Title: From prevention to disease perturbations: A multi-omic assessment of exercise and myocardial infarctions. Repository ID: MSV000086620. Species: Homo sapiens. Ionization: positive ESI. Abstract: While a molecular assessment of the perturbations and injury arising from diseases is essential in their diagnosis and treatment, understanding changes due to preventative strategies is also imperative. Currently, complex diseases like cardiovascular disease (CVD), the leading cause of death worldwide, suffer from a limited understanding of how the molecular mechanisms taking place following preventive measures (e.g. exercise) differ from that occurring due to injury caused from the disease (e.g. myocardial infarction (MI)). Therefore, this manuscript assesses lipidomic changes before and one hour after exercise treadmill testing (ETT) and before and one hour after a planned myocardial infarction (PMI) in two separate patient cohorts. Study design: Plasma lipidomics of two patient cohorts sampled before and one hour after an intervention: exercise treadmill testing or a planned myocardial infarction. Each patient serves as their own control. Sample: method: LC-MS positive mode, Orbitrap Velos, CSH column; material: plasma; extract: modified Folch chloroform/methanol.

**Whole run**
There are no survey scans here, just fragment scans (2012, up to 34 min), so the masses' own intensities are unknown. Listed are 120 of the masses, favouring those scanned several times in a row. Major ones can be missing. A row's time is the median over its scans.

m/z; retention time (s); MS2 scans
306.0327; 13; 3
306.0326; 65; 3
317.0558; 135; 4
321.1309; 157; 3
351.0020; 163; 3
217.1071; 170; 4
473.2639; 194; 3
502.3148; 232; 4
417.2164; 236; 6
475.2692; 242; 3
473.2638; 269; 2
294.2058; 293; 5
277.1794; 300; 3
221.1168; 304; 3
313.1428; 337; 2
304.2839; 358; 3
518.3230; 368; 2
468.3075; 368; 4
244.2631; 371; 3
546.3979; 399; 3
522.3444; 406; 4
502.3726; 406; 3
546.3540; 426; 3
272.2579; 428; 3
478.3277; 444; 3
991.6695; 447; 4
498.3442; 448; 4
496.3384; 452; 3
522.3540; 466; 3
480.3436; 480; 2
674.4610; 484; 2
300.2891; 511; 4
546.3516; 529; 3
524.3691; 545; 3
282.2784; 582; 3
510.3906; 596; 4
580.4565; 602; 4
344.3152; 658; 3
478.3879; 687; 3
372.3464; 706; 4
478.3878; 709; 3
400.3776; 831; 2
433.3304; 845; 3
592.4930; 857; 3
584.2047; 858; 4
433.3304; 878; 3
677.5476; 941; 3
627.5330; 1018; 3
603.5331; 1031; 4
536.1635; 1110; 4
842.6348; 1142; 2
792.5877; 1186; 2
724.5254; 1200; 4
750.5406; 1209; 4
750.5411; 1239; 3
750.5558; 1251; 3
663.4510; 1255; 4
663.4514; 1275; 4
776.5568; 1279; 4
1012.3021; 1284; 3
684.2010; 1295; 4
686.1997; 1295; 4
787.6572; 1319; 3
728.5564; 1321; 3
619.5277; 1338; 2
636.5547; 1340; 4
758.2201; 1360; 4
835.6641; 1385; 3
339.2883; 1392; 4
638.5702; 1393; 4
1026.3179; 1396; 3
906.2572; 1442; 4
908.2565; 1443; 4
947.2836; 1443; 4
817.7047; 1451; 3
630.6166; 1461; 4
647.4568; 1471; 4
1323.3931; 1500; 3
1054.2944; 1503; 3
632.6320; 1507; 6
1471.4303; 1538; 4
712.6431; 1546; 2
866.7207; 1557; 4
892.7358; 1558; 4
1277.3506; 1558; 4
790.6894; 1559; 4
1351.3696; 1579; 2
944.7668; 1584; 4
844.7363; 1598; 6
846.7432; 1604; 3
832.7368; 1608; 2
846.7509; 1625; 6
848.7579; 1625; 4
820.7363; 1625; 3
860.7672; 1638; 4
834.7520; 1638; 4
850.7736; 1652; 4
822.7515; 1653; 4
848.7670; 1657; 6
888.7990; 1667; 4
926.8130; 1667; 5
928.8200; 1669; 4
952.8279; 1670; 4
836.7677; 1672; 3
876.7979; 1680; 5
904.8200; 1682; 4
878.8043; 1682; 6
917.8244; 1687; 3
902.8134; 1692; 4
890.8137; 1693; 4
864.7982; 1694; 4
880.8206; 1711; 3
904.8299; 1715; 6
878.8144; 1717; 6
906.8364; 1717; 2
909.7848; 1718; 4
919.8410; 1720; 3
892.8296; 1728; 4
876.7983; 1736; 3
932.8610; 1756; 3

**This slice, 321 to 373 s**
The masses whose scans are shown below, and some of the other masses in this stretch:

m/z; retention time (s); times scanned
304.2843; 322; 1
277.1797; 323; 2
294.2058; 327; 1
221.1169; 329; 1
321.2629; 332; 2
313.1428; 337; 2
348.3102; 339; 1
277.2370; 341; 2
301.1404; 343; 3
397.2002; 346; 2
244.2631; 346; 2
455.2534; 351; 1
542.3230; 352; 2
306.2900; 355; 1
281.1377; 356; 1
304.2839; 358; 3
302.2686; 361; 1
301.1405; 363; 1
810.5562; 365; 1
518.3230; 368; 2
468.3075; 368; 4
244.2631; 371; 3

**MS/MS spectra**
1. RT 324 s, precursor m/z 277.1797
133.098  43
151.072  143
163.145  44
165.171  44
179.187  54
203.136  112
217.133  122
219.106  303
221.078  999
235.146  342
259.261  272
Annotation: Ion formula C17H25O3+; adduct and structure open. A better scan would help confirm this. Much of the strong signal is not assigned to this ion.

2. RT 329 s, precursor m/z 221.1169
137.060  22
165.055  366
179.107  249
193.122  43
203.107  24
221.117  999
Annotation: Ion formula C13H17O3+; adduct and structure open.
Assigned peaks: 137.060 C8H9O2+ (C5H8O lost); 165.055 C9H9O3+ (C4H8 lost); 179.107 C11H15O2+ (C2H2O lost); 193.122 C12H17O2+ (CO lost); 203.107 C13H15O2+ (H2O lost); 221.117 precursor

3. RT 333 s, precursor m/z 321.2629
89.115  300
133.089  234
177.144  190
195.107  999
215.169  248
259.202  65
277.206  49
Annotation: Ion formula C17H37O5+; adduct and structure open. A better scan would help confirm this. Much of the strong signal is not assigned to this ion.

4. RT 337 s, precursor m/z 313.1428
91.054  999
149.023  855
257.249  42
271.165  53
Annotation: Benzyl butyl phthalate, CCCCOC(=O)c1ccccc1C(=O)OCc1ccccc1 or a close isomer (C19H20O4, [M+H]+). Class: Benzene and substituted derivatives.
Assigned peaks: 91.054 C7H7+; 149.023 C8H5O3+

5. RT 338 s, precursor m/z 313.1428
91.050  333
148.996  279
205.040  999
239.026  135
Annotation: Ion formula C19H21O4+; adduct and structure open. A better scan would help confirm this. Much of the strong signal is not assigned to this ion.

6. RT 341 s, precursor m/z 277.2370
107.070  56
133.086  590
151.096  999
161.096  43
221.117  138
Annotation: Likely formula C15H32O4 ([M+H]+, ion C15H33O4+). Class: Organooxygen compounds.
Structure candidates for C15H32O4 [M+H]+, most likely first: 2-[2-(2-nonoxyethoxy)ethoxy]ethanol, CCCCCCCCCOCCOCCOCCO 38%; something else 62%
Assigned peaks: 107.070 C4H11O3+; 151.096 C6H15O4+

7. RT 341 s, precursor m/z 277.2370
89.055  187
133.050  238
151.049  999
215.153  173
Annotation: Ion formula C15H33O4+; adduct and structure open. A better scan would help confirm this. Much of the strong signal is not assigned to this ion.

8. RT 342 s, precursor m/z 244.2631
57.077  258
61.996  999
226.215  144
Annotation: Tentative composition C15H34NO+. Much of the strong signal is not assigned to this ion.

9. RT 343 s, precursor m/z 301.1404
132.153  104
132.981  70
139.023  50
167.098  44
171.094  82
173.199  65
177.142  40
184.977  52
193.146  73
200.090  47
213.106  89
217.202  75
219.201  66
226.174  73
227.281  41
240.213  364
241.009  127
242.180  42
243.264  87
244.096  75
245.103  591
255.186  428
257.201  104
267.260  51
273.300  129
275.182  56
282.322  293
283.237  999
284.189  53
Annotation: Tentative composition C16H22NaO4+. A better scan would help confirm this.

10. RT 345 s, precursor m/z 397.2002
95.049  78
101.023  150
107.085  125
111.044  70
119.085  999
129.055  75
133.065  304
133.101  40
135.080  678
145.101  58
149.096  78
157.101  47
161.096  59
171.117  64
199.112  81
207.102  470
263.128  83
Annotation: Tentative composition C24H29O5+.
Assigned peaks: 95.049 C6H7O+; 101.023 C4H5O3+; 107.085 C8H11+; 111.044 C6H7O2+; 119.085 C9H11+; 129.055 C6H9O3+; 133.065 C9H9O+; 133.101 C10H13+; 135.080 C9H11O+; 145.101 C11H13+; 149.096 C10H13O+; 157.101 C12H13+; 161.096 C11H13O+; 171.117 C13H15+; 199.112 C14H15O+; 207.102 C12H15O3+; 263.128 C15H19O4+

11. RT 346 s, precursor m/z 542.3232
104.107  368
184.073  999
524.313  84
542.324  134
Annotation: [M+H]+ of LPC 20:5, C28H48NO7P (rule-based lipid annotation). The chain is known only by its carbons and double bonds.
Assigned peaks: 104.107 C5H14NO+; 184.073 C5H15NO4P+; 524.313 C28H47NO6P+ (H2O lost); 542.324 precursor

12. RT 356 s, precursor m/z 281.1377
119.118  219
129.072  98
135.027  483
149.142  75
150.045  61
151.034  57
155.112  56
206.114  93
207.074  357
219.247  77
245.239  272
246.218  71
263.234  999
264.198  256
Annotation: Tentative composition C15H21O5+. A better scan would help confirm this. Much of the strong signal is not assigned to this ion.

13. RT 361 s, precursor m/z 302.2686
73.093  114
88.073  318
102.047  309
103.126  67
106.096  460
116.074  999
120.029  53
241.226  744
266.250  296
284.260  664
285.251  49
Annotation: Ion formula C17H36NO3+; adduct and structure open. A better scan would help confirm this. Much of the strong signal is not assigned to this ion.

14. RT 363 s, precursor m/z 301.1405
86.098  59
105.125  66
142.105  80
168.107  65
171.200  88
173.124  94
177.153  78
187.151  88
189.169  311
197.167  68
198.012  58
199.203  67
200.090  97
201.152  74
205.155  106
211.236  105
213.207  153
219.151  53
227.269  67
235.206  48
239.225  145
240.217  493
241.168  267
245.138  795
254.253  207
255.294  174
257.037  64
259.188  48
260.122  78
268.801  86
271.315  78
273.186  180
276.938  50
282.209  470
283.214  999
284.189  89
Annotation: Tentative composition C16H22NaO4+. A better scan would help confirm this.

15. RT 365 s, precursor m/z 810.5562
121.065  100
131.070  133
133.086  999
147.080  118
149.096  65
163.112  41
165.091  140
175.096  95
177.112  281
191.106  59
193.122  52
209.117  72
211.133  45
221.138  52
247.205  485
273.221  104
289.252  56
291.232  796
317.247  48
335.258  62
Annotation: [M+NH4]+ of C41H76O14; a weak lead is CCCCCCCCCc1ccc(OCCOCCOCCOCCOCCOCCOCCOCCOCCOCCOCCOCCOCCO)cc1 or something close to it. Class: Phenol ethers.
Structure candidates for C41H76O14 [M+NH4]+, most likely first: CCCCCCCCCc1ccc(OCCOCCOCCOCCOCCOCCOCCOCCOCCOCCOCCOCCOCCO)cc1 38%; CCC(C)CCC(CC)c1ccc(OCCOCCOCCOCCOCCOCCOCCOCCOCCOCCOCCOCCOCCO)cc1 6%; CCCCCCC(C)(C)c1ccc(OCCOCCOCCOCCOCCOCCOCCOCCOCCOCCOCCOCCOCCO)cc1 5%; CCCCCC(C)(CC)c1ccc(OCCOCCOCCOCCOCCOCCOCCOCCOCCOCCOCCOCCOCCO)cc1 4%; something else 47%
Assigned peaks: 121.065 C8H9O+; 131.070 C6H11O3+; 133.086 C6H13O3+; 147.080 C10H11O+; 149.096 C10H13O+; 163.112 C11H15O+; 165.091 C10H13O2+; 175.096 C8H15O4+; 177.112 C8H17O4+; 191.106 C12H15O2+; 193.122 C12H17O2+; 209.117 C12H17O3+; 211.133 C12H19O3+; 221.138 C10H21O5+; 247.205 C17H27O+; 273.221 C19H29O+; 289.252 C20H33O+; 291.232 C19H31O2+; 317.247 C21H33O2+; 335.258 C21H35O3+

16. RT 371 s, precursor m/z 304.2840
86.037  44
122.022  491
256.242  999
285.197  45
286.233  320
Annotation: Tentative composition C17H38NO3+. A better scan would help confirm this. Much of the strong signal is not assigned to this ion.

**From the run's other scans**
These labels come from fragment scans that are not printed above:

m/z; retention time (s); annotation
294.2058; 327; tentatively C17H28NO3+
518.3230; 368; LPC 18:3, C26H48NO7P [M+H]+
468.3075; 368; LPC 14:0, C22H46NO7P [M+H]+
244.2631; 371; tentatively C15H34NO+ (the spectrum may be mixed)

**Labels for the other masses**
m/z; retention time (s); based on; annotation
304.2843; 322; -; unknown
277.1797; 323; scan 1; probably C17H25O3+ (the spectrum may be mixed)
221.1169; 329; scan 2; C13H17O3+
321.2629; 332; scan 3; probably C17H37O5+ (the spectrum may be mixed)
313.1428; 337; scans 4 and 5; Benzyl butyl phthalate or an isomer, C19H20O4 [M+H]+, usually a lab contaminant
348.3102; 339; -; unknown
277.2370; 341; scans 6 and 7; probably C15H32O4 [M+H]+
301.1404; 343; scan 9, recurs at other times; tentatively C16H22NaO4+ (perhaps background, or a peak's tail)
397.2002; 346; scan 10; tentatively C24H29O5+
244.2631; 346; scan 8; tentatively C15H34NO+ (the spectrum may be mixed)
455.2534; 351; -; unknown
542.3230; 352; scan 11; LPC 20:5, C28H48NO7P [M+H]+
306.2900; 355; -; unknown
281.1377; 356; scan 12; tentatively C15H21O5+ (the spectrum may be mixed)
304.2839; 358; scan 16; tentatively C17H38NO3+ (the spectrum may be mixed)
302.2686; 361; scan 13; probably C17H36NO3+ (the spectrum may be mixed)
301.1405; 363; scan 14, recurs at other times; tentatively C16H22NaO4+ (perhaps background, or a peak's tail)
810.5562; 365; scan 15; tentatively CCCCCCCCCc1ccc(OCCOCCOCCOCCOCCOCCOCCOCCOCCOCCOCCOCCOCCO)cc1 or an isomer, C41H76O14 [M+NH4]+, usually a lab contaminant